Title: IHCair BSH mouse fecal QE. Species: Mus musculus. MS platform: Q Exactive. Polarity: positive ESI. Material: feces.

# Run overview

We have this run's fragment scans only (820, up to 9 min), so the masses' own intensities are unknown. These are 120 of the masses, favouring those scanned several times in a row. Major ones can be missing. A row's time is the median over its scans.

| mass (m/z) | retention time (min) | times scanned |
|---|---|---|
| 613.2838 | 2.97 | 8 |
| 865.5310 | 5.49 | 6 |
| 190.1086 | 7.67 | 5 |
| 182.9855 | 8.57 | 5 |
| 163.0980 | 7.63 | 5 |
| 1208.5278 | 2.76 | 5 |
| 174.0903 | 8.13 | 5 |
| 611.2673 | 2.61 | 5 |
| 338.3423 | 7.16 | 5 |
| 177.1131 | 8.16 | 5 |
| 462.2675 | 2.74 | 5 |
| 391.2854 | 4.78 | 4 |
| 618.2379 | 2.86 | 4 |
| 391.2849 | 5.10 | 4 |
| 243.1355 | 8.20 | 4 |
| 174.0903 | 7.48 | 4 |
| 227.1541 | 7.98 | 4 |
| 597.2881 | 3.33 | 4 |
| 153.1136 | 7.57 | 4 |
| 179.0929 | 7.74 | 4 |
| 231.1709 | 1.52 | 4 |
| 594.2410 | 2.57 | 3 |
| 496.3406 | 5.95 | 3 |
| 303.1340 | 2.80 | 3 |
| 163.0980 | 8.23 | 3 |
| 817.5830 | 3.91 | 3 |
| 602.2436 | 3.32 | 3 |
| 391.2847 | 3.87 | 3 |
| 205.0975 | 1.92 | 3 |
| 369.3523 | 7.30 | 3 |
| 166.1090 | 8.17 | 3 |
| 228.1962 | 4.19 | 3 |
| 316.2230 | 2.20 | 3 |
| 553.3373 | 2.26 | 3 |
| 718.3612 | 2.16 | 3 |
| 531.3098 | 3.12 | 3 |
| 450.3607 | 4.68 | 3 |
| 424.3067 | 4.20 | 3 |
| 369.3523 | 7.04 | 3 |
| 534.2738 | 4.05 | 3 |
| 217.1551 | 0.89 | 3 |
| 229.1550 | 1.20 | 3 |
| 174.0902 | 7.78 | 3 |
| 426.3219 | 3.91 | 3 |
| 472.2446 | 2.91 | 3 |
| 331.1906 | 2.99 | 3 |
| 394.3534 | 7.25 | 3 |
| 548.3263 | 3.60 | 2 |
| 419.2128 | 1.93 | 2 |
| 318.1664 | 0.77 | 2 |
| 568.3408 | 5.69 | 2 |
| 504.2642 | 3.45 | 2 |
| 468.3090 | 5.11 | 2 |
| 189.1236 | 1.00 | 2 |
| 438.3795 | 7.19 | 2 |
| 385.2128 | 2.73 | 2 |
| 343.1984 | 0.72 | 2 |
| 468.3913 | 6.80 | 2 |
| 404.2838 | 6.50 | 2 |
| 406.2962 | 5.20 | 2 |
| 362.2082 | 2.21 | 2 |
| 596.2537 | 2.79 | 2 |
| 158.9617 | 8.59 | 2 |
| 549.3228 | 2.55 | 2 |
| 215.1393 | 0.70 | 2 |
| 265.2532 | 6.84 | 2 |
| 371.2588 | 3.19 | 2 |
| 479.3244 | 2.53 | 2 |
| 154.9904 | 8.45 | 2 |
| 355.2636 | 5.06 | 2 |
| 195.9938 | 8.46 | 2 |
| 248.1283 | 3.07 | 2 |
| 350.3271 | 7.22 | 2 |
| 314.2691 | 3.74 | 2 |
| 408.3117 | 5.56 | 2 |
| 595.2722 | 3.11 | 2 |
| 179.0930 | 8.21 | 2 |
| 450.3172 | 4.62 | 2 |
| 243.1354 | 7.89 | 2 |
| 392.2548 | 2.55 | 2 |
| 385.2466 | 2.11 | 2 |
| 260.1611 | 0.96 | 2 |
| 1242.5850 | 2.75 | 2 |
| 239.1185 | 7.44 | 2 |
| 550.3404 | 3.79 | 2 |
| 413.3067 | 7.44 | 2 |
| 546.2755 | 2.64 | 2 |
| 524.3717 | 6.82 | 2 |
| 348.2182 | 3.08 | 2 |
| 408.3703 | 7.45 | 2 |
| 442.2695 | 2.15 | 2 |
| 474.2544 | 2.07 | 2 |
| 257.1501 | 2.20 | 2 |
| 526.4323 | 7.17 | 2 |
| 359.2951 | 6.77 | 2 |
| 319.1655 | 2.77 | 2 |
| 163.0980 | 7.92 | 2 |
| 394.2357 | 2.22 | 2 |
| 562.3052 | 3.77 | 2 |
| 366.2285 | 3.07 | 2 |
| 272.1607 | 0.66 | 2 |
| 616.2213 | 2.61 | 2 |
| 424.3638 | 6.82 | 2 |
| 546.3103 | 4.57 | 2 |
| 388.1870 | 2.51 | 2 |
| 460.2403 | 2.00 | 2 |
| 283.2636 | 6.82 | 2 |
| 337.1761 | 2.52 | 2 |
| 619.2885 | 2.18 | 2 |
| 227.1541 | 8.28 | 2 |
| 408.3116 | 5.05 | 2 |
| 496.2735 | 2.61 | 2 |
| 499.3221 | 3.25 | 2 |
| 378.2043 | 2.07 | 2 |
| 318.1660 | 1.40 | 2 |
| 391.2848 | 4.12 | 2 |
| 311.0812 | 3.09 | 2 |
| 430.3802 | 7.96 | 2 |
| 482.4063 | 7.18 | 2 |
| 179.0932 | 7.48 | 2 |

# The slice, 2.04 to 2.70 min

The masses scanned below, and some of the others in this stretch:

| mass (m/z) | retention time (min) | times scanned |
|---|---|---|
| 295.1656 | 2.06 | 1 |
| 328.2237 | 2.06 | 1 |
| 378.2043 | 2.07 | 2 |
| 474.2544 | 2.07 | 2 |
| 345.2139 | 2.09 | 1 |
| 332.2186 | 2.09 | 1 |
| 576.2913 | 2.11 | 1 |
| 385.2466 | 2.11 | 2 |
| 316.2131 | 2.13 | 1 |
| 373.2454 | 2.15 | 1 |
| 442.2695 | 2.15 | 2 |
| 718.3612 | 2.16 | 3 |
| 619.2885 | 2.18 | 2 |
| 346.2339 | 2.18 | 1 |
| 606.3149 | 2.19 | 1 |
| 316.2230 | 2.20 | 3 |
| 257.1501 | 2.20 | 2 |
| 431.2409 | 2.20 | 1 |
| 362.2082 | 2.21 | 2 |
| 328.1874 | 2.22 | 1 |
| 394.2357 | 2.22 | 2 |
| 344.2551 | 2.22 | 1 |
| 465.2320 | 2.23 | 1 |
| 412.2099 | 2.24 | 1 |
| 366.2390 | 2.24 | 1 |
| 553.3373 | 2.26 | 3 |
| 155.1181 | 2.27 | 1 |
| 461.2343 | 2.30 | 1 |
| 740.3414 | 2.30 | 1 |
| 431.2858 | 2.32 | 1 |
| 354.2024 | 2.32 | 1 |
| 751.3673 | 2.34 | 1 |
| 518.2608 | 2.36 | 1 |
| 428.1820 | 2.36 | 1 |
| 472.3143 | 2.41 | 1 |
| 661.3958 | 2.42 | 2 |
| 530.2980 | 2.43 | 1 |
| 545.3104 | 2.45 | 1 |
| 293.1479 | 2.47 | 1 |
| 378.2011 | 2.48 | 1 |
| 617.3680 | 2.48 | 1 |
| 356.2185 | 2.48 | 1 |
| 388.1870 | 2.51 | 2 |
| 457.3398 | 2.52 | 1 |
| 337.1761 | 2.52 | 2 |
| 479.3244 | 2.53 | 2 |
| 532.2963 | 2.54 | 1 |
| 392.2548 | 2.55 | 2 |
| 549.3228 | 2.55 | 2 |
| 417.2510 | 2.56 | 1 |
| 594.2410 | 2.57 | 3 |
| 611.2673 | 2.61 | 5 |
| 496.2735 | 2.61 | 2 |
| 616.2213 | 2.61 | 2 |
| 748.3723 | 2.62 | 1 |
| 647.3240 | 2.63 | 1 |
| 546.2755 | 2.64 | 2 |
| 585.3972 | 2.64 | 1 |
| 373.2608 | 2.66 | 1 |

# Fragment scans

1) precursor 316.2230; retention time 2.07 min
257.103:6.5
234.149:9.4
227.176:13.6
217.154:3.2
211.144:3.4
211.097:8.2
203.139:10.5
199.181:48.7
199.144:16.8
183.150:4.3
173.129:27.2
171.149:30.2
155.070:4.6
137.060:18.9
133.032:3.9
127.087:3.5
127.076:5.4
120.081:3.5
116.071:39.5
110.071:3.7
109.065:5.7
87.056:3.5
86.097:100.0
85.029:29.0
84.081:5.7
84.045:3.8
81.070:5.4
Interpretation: Ion C15H30N3O4+, likely [M+H]+ of C15H29N3O4; structure open. A better scan would help confirm this. (p = 0.89).
Fragment ions: 81.070 C6H9+; 84.081 C5H10N+; 85.029 C4H5O2+; 86.097 C5H12N+; 109.065 C7H9O+; 116.071 C5H10NO2+; 127.076 C7H11O2+; 137.060 C8H9O2+; 155.070 C8H11O3+; 171.149 C9H19N2O+; 173.129 C8H17N2O2+; 183.150 C10H19N2O+; 199.144 C10H19N2O2+; 199.181 C11H23N2O+; 203.139 C9H19N2O3+; 227.176 C12H23N2O2+; 234.149 C14H20NO2+
Candidates for C15H29N3O4 [M+H]+, with the chance of each: Leu-Ala-Leu, CC(C)CC(N)C(=O)NC(C)C(=O)NC(CC(C)C)C(=O)O 0.11; not listed 0.89

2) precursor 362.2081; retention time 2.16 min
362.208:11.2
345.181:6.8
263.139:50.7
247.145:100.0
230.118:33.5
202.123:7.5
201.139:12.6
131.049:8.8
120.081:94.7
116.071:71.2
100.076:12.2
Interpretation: [M+H]+ of C19H27N3O4; a weak lead is Val-Phe-Pro, CC(C)C(N)C(=O)NC(Cc1ccccc1)C(=O)N1CCCC1C(=O)O or something close to it. (p = 0.52). Class: Carboxylic acids and derivatives.
Fragment ions: 100.076 C5H10NO+; 116.071 C5H10NO2+; 120.081 C8H10N+; 131.049 C9H7O+; 201.139 C13H17N2+; 202.123 C13H16NO+; 230.118 C14H16NO2+; 247.145 C14H19N2O2+; 263.139 C14H19N2O3+; 345.181 C19H25N2O4+; 362.208 precursor

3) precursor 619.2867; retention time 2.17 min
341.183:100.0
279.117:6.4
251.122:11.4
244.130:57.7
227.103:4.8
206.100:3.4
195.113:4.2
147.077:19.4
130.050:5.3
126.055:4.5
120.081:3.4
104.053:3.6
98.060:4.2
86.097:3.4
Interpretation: Fragments with one fitting formula: 147.077 C5H11N2O3+, 130.050 C5H8NO3+. No formula scored well. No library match.

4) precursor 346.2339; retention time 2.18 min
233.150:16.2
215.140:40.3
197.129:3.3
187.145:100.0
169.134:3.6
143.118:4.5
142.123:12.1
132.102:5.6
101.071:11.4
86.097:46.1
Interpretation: Ion C16H32N3O5+, likely [M+H]+ of C16H31N3O5; structure open. (p = 0.97).
Fragment ions: 86.097 C5H12N+; 101.071 C4H9N2O+; 132.102 C6H14NO2+; 142.123 C8H16NO+; 143.118 C7H15N2O+; 187.145 C9H19N2O2+; 215.140 C10H19N2O3+; 233.150 C10H21N2O4+
Candidates for C16H31N3O5 [M+H]+, with the chance of each: Thr-Ile-Ile, CCC(C)C(NC(=O)C(NC(=O)C(N)C(C)O)C(C)CC)C(=O)O 0.13; Thr-Ile-Leu, CCC(C)C(NC(=O)C(N)C(C)O)C(=O)NC(CC(C)C)C(=O)O 0.07; Thr-Leu-Ile, CCC(C)C(NC(=O)C(CC(C)C)NC(=O)C(N)C(C)O)C(=O)O 0.05; not listed 0.75

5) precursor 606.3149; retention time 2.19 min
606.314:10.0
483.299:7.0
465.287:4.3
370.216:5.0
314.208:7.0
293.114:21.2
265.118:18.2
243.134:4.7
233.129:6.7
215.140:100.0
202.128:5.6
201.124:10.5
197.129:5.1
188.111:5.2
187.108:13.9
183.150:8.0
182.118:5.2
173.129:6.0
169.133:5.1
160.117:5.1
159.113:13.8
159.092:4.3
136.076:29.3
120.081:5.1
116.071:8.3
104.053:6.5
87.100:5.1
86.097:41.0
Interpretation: Ion C29H44N5O9+, likely [M+H]+ of C29H43N5O9; structure open. (p = 0.90). Class: Polypeptides. A better scan would help confirm this.
Fragment ions: 86.097 C5H12N+; 116.071 C5H10NO2+; 120.081 C8H10N+; 136.076 C8H10NO+; 159.092 C10H11N2+; 159.113 C7H15N2O2+; 169.133 C9H17N2O+; 173.129 C8H17N2O2+; 182.118 C10H16NO2+; 183.150 C10H19N2O+; 187.108 C8H15N2O3+; 197.129 C10H17N2O2+; 201.124 C9H17N2O3+; 215.140 C10H19N2O3+; 233.129 C13H17N2O2+; 243.134 C11H19N2O4+; 265.118 C13H17N2O4+; 293.114 C14H17N2O5+; 314.208 C15H28N3O4+; 370.216 C26H28NO+; 483.299 C27H39N4O4+; 606.314 precursor
Candidates for C29H43N5O9 [M+H]+, with the chance of each: CC(C)C(NC(=O)C1CCCN1C(=O)C(NC(=O)C(CCC(=O)O)NC(=O)C(N)Cc1ccc(O)cc1)C(C)C)C(=O)O (in silico) 0.16; not listed 0.84

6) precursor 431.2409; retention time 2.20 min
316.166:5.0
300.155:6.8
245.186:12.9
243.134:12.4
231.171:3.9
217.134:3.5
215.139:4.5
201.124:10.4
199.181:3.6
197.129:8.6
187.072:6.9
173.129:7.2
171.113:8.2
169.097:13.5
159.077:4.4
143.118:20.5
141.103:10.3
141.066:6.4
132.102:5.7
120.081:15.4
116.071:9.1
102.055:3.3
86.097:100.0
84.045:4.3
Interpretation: Fragments with one fitting formula: 173.129 C8H17N2O2+, 169.097 C8H13N2O2+, 143.118 C7H15N2O+, 141.103 C7H13N2O+, 141.066 C6H9N2O2+, 132.102 C6H14NO2+, 120.081 C8H10N+, 116.071 C5H10NO2+, 86.097 C5H12N+. Tentative formulas, best first: C21H31N6O4+, score 0.17. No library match.

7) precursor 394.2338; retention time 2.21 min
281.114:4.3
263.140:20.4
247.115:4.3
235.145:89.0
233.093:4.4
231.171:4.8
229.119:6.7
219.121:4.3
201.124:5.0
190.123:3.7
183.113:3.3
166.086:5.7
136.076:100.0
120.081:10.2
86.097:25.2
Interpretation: [M+H]+ of C20H31N3O5; a weak lead is Tyr-Leu-Val, CC(C)CC(NC(=O)C(N)Cc1ccc(O)cc1)C(=O)NC(C(=O)O)C(C)C or something close to it. (p = 0.52). Class: Carboxylic acids and derivatives.
Fragment ions: 86.097 C5H12N+; 120.081 C8H10N+; 136.076 C8H10NO+; 166.086 C9H12NO2+; 201.124 C9H17N2O3+; 229.119 C10H17N2O4+; 231.171 C11H23N2O3+; 233.093 C12H13N2O3+; 235.145 C13H19N2O2+; 263.140 C14H19N2O3+; 281.114 C13H17N2O5+
Candidates for C20H31N3O5 [M+H]+, with the chance of each: Tyr-Leu-Val, CC(C)CC(NC(=O)C(N)Cc1ccc(O)cc1)C(=O)NC(C(=O)O)C(C)C 0.35; Tyr-Ile-Val, CCC(C)C(NC(=O)C(N)Cc1ccc(O)cc1)C(=O)NC(C(=O)O)C(C)C 0.05; Tyr-Val-Leu, CC(C)CC(NC(=O)C(NC(=O)C(N)Cc1ccc(O)cc1)C(C)C)C(=O)O 0.04; not listed 0.56

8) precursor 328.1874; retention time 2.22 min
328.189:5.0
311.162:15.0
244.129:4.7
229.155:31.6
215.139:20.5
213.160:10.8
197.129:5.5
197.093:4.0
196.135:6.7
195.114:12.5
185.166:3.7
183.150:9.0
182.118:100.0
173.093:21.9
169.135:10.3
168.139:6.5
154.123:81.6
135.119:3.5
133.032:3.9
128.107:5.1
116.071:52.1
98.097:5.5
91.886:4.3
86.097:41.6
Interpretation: Ion formula C15H26N3O5+; adduct and structure open. A better scan would help confirm this. (p = 0.94).
Fragment ions: 86.097 C5H12N+; 98.097 C6H12N+; 116.071 C5H10NO2+; 128.107 C7H14NO+; 154.123 C9H16NO+; 168.139 C10H18NO+; 169.135 C9H17N2O+; 173.093 C7H13N2O3+; 182.118 C10H16NO2+; 183.150 C10H19N2O+; 195.114 C10H15N2O2+; 197.129 C10H17N2O2+; 213.160 C11H21N2O2+; 215.139 C10H19N2O3+; 229.155 C11H21N2O3+; 244.129 C10H18N3O4+; 328.189 precursor

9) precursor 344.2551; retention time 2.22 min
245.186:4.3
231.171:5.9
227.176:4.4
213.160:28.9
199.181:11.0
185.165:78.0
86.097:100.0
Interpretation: [M+H]+ of C17H33N3O4; a weak lead is Val-Leu-Ile, CCC(C)C(NC(=O)C(CC(C)C)NC(=O)C(N)C(C)C)C(=O)O or something close to it. (p = 0.51). Class: Polypeptides.
Fragment ions: 86.097 C5H12N+; 185.165 C10H21N2O+; 199.181 C11H23N2O+; 213.160 C11H21N2O2+; 227.176 C12H23N2O2+; 231.171 C11H23N2O3+; 245.186 C12H25N2O3+

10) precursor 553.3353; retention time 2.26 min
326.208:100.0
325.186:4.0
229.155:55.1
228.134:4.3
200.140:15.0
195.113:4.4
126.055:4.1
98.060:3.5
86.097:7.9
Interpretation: [M+H]+ of C26H44N6O7; a weak lead is CCC(C)C(NC(=O)C(N)CC(N)=O)C(=O)N1CCCC1C(=O)N1CCCC1C(=O)NC(CC(C)C)C(=O)O or something close to it. (p = 0.53). Class: Polypeptides.
Fragment ions: 86.097 C5H12N+; 126.055 C6H8NO2+; 195.113 C10H15N2O2+; 200.140 C9H18N3O2+; 228.134 C10H18N3O3+; 229.155 C11H21N2O3+; 326.208 C16H28N3O4+

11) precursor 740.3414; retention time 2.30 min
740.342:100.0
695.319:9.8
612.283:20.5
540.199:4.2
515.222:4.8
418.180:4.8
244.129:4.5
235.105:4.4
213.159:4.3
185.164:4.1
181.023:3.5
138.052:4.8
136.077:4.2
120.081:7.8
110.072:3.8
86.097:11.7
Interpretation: [M+Na]+ of C34H51N7O8S; a weak lead is CSCCC(NC(=O)C(N)C(C)C)C(=O)NC(Cc1ccccc1)C(=O)N1CCCC1C(=O)N1CCCC1C(=O)NC(CCC(N)=O)C(=O)O or something close to it. (p = 0.52). Class: Polypeptides. This ion alone may not settle the call.
Fragment ions: 86.097 C5H12N+; 110.072 C5H8N3+; 120.081 C8H10N+; 136.077 C8H10NO+; 540.199 C23H31N7NaO5S+; 695.319 C33H48N6NaO7S+; 740.342 precursor

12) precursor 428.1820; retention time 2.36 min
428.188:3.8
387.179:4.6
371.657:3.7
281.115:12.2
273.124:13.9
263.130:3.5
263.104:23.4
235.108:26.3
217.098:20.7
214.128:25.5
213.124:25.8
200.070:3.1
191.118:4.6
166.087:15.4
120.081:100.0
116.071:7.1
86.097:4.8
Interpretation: [M+H]+ of C22H25N3O6; a weak lead is Phe-Asp-Phe, NC(Cc1ccccc1)C(=O)NC(CC(=O)O)C(=O)NC(Cc1ccccc1)C(=O)O or something close to it. (p = 0.64).
Fragment ions: 86.097 C5H12N+; 116.071 C5H10NO2+; 120.081 C8H10N+; 166.087 C9H12NO2+; 191.118 C11H15N2O+; 213.124 C10H17N2O3+; 217.098 C12H13N2O2+; 235.108 C12H15N2O3+; 273.124 C15H17N2O3+; 281.115 C13H17N2O5+

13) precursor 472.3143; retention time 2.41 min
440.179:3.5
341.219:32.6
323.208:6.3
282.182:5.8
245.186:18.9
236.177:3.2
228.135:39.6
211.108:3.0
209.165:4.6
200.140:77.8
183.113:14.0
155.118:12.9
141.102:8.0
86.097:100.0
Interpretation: Ion C22H42N5O6+, likely [M+H]+ of C22H41N5O6; structure open. (p = 0.97).
Fragment ions: 86.097 C5H12N+; 141.102 C7H13N2O+; 155.118 C8H15N2O+; 183.113 C9H15N2O2+; 200.140 C9H18N3O2+; 209.165 C12H21N2O+; 228.135 C10H18N3O3+; 245.186 C12H25N2O3+; 282.182 C14H24N3O3+; 323.208 C16H27N4O3+; 341.219 C16H29N4O4+

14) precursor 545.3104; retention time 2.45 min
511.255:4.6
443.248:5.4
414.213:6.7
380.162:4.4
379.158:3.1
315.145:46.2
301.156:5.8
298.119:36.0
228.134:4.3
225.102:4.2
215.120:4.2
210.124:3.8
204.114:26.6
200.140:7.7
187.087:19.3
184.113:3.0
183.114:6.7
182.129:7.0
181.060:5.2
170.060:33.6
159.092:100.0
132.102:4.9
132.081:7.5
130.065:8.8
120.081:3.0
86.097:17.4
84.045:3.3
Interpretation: Ion C27H41N6O6+, likely [M+H]+ of C27H40N6O6; structure open. (p = 0.87).
Fragment ions: 86.097 C5H12N+; 130.065 C9H8N+; 132.081 C9H10N+; 132.102 C6H14NO2+; 159.092 C10H11N2+; 170.060 C11H8NO+; 181.060 C8H9N2O3+; 182.129 C9H16N3O+; 183.114 C9H15N2O2+; 187.087 C11H11N2O+; 200.140 C9H18N3O2+; 204.114 C11H14N3O+; 225.102 C14H13N2O+; 228.134 C10H18N3O3+; 298.119 C16H16N3O3+; 301.156 C17H21N2O3+; 315.145 C16H19N4O3+; 414.213 C21H28N5O4+
Candidates for C27H40N6O6 [M+H]+, with the chance of each: CC(C)CC(NC(=O)C(NC(=O)C(CCC(N)=O)NC(=O)C(N)Cc1c[nH]c2ccccc12)C(C)C)C(=O)O (in silico) 0.12; CCC(C)C(NC(=O)C(NC(=O)C(CCC(N)=O)NC(=O)C(N)Cc1c[nH]c2ccccc12)C(C)C)C(=O)O (in silico) 0.07; not listed 0.81

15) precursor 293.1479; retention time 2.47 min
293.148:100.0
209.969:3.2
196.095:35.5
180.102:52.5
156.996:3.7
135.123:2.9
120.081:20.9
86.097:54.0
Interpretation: Ion C13H22N2NaO4+, likely [M+Na]+ of C13H22N2O4; structure open. (p = 0.97).
Fragment ions: 86.097 C5H12N+; 120.081 C8H10N+; 180.102 C10H14NO2+; 196.095 C8H15NNaO3+; 293.148 precursor
Candidates for C13H22N2O4 [M+Na]+, with the chance of each: CC(=O)NC(CC(C)C)C(=O)N1CCCC1C(=O)O 0.06; CCC(C)C(NC(C)=O)C(=O)N1CCCC1C(=O)O (in silico) 0.05; not listed 0.89

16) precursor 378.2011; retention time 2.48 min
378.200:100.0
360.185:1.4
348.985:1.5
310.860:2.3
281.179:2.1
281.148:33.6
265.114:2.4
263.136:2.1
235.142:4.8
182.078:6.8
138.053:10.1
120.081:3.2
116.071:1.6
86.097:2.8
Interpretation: Ion C17H29N3NaO5+, likely [M+Na]+ of C17H29N3O5; structure open. (p = 0.98).
Fragment ions: 86.097 C5H12N+; 116.071 C5H10NO2+; 120.081 C8H10N+; 138.053 C5H9NNaO2+; 182.078 C7H13NNaO3+; 235.142 C11H20N2NaO2+; 263.136 C12H20N2NaO3+; 281.148 C12H22N2NaO4+; 378.200 precursor

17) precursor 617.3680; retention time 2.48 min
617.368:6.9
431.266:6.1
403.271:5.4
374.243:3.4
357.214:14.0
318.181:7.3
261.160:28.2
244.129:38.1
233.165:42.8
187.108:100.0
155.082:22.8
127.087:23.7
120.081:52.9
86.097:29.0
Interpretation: Ion formula probably C31H49N6O7+. A better scan would help confirm this. (p = 0.66).
Fragment ions: 86.097 C5H12N+; 120.081 C8H10N+; 127.087 C6H11N2O+; 155.082 C7H11N2O2+; 187.108 C8H15N2O3+; 233.165 C14H21N2O+; 244.129 C10H18N3O4+; 261.160 C15H21N2O2+; 318.181 C17H24N3O3+; 357.214 C16H29N4O5+; 431.266 C23H35N4O4+; 617.368 precursor

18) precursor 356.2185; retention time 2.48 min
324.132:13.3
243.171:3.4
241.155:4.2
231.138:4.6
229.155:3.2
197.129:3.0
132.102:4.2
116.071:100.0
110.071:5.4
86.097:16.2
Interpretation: Elutes with scan 16, and together they fit one molecule, C17H29N3O5, as [M+Na]+ there and [M+H]+ here. So this ion is probably C17H30N3O5+.
Fragment ions: 86.097 C5H12N+; 110.071 C5H8N3+; 116.071 C5H10NO2+; 132.102 C6H14NO2+; 231.138 C15H19O2+; 241.155 C12H21N2O3+

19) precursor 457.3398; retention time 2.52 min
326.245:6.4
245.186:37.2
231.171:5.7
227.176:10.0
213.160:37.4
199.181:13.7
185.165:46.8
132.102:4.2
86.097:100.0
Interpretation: Ion C23H45N4O5+, likely [M+H]+ of C23H44N4O5; structure open. (p = 0.98).
Fragment ions: 86.097 C5H12N+; 132.102 C6H14NO2+; 185.165 C10H21N2O+; 199.181 C11H23N2O+; 213.160 C11H21N2O2+; 227.176 C12H23N2O2+; 231.171 C11H23N2O3+; 245.186 C12H25N2O3+; 326.245 C17H32N3O3+

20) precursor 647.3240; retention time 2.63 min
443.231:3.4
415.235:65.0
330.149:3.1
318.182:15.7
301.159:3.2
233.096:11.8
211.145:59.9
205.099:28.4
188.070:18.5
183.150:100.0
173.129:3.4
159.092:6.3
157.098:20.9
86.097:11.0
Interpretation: Ion C31H47N6O7S+, likely [M+H]+ of C31H46N6O7S; structure open. (p = 0.98).
Fragment ions: 86.097 C5H12N+; 157.098 C7H13N2O2+; 159.092 C10H11N2+; 183.150 C10H19N2O+; 188.070 C11H10NO2+; 211.145 C11H19N2O2+; 318.182 C17H24N3O3+

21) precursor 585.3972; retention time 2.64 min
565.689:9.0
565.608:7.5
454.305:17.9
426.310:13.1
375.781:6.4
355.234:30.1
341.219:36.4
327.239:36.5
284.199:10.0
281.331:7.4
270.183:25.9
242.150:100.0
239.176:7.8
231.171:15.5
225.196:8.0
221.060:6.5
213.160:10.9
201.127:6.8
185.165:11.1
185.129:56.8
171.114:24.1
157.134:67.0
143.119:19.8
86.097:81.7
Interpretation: Ion C28H53N6O7+, likely [M+H]+ of C28H52N6O7; structure open. (p = 0.98). Class: Carboxylic acids and derivatives.
Fragment ions: 86.097 C5H12N+; 143.119 C7H15N2O+; 157.134 C8H17N2O+; 171.114 C8H15N2O2+; 185.129 C9H17N2O2+; 185.165 C10H21N2O+; 201.127 C14H17O+; 213.160 C11H21N2O2+; 221.060 C15H9O2+; 231.171 C11H23N2O3+; 239.176 C13H23N2O2+; 242.150 C11H20N3O3+; 327.239 C16H31N4O3+; 341.219 C16H29N4O4+; 355.234 C17H31N4O4+; 426.310 C23H42N2O5+•

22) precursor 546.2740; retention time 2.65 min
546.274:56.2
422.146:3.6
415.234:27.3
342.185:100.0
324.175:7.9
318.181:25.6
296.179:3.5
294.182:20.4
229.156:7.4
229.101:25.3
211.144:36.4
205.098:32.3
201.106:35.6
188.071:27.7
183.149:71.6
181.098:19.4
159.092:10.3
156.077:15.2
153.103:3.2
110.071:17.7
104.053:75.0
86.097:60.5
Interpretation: Ion C27H40N5O5S+, likely [M+H]+ of C27H39N5O5S; structure open. (p = 0.97).
Fragment ions: 86.097 C5H12N+; 104.053 C4H10NS+; 110.071 C5H8N3+; 156.077 C6H10N3O2+; 159.092 C10H11N2+; 181.098 C9H13N2O2+; 183.149 C10H19N2O+; 188.071 C11H10NO2+; 201.106 C9H17N2OS+; 205.098 C11H13N2O2+; 211.144 C11H19N2O2+; 229.156 C11H21N2O3+; 294.182 C15H24N3O3+; 318.181 C17H24N3O3+; 415.234 C22H31N4O4+; 546.274 precursor
Candidates for C27H39N5O5S [M+H]+, with the chance of each: CSCCC(N)C(=O)N1CCCC1C(=O)NC(CC(C)C)C(=O)NC(Cc1c[nH]c2ccccc12)C(=O)O (in silico) 0.08; CCC(C)C(NC(=O)C1CCCN1C(=O)C(N)CCSC)C(=O)NC(Cc1c[nH]c2ccccc12)C(=O)O (in silico) 0.06; not listed 0.86

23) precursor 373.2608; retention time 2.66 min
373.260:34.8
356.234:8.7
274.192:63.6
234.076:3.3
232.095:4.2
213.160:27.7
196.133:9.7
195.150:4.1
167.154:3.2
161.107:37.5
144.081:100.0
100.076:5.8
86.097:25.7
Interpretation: Ion C21H33N4O2+, likely [M+H]+ of C21H32N4O2; structure open. (p = 0.95). Class: Carboxylic acids and derivatives.
Fragment ions: 86.097 C5H12N+; 100.076 C5H10NO+; 144.081 C10H10N+; 161.107 C10H13N2+; 195.150 C11H19N2O+; 196.133 C11H18NO2+; 213.160 C11H21N2O2+; 274.192 C16H24N3O+; 356.234 C21H30N3O2+; 373.260 precursor

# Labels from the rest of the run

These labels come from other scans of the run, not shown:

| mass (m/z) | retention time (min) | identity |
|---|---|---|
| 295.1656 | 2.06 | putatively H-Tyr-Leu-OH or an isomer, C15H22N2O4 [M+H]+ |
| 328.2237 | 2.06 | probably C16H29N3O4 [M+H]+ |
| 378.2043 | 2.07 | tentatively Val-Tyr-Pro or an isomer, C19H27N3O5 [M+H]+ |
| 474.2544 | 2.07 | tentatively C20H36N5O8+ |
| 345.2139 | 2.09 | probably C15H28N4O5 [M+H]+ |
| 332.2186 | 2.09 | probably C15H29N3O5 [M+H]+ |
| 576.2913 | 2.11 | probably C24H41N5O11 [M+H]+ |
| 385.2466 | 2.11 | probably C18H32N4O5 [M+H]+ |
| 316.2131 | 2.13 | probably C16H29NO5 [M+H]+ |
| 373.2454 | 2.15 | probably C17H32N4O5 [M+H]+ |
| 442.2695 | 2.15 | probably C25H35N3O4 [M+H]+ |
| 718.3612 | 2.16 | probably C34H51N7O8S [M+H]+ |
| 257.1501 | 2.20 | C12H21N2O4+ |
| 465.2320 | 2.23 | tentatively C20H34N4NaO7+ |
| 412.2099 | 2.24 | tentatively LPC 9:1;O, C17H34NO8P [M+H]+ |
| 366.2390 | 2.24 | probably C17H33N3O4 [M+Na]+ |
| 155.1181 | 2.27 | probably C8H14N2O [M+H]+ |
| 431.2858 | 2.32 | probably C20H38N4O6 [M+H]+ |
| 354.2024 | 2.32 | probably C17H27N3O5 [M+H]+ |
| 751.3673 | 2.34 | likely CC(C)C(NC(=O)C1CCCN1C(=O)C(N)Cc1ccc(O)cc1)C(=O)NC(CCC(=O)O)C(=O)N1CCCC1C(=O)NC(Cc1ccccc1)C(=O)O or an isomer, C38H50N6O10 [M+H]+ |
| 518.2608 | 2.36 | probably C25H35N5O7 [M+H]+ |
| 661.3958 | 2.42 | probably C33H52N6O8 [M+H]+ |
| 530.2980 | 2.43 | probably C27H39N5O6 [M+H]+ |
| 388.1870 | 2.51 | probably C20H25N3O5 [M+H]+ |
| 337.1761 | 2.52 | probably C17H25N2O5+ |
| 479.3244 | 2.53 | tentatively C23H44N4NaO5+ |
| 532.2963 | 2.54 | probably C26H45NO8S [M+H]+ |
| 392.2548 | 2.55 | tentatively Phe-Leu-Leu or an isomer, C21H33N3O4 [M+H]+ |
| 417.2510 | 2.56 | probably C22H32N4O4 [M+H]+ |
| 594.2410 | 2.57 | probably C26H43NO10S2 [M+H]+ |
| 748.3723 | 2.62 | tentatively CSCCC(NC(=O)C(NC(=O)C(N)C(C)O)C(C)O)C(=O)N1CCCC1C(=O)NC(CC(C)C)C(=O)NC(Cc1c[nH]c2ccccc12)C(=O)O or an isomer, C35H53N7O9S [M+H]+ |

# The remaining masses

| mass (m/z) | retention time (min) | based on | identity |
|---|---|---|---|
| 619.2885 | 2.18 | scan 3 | unknown |
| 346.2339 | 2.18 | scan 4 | probably C16H31N3O5 [M+H]+ |
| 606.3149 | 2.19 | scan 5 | probably C29H43N5O9 [M+H]+ |
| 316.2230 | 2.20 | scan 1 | probably C15H29N3O4 [M+H]+ |
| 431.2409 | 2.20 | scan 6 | unknown |
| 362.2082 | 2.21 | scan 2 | tentatively Val-Phe-Pro or an isomer, C19H27N3O4 [M+H]+ |
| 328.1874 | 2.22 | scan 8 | probably C15H26N3O5+ |
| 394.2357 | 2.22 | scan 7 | tentatively Tyr-Leu-Val or an isomer, C20H31N3O5 [M+H]+ |
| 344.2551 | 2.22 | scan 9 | tentatively Val-Leu-Ile or an isomer, C17H33N3O4 [M+H]+ |
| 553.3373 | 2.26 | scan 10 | tentatively CCC(C)C(NC(=O)C(N)CC(N)=O)C(=O)N1CCCC1C(=O)N1CCCC1C(=O)NC(CC(C)C)C(=O)O or an isomer, C26H44N6O7 [M+H]+ |
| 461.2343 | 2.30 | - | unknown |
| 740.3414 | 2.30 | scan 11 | tentatively CSCCC(NC(=O)C(N)C(C)C)C(=O)NC(Cc1ccccc1)C(=O)N1CCCC1C(=O)N1CCCC1C(=O)NC(CCC(N)=O)C(=O)O or an isomer, C34H51N7O8S [M+Na]+ |
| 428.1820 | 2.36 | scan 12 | tentatively Phe-Asp-Phe or an isomer, C22H25N3O6 [M+H]+ |
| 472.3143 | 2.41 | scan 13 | probably C22H41N5O6 [M+H]+ |
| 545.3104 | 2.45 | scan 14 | probably C27H40N6O6 [M+H]+ |
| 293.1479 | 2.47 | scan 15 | probably C13H22N2O4 [M+Na]+ |
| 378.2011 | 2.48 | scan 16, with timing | probably [M+Na]+ of the molecule that gives 356.2185 (C17H29N3O5) |
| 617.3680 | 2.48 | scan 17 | tentatively C31H49N6O7+ |
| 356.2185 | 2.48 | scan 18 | probably C17H29N3O5 [M+H]+ |
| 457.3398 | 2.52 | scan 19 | probably C23H44N4O5 [M+H]+ |
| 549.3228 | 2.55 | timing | probably [M+NH4]+ of the molecule that gives 532.2963 (C26H45NO8S) |
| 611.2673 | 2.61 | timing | probably [M+NH4]+ of the molecule that gives 594.2410 (C26H43NO10S2) |
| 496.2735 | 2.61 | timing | probably [M+H-2H2O]+ of the molecule that gives 532.2963 (C26H45NO8S) |
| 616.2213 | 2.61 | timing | probably [M+Na]+ of the molecule that gives 594.2410 (C26H43NO10S2) |
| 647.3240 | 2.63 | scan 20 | probably C31H46N6O7S [M+H]+ |
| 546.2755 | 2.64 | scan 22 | probably C27H39N5O5S [M+H]+ |
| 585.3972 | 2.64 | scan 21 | probably C28H52N6O7 [M+H]+ |
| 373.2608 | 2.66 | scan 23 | probably C21H32N4O2 [M+H]+ |

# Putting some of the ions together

- At 2.48 min, 2 masses probably come from one molecule, C17H29N3O5: 356.2185 [M+H]+ and 378.2011 [M+Na]+.
- At 2.54 min, 3 masses probably come from one molecule, C26H45NO8S: 532.2963 [M+H]+, 549.3228 [M+NH4]+ and 496.2735 [M+H-2H2O]+.
- At 2.57 min, 3 masses probably come from one molecule, C26H43NO10S2: 594.2410 [M+H]+, 616.2213 [M+Na]+ and 611.2673 [M+NH4]+.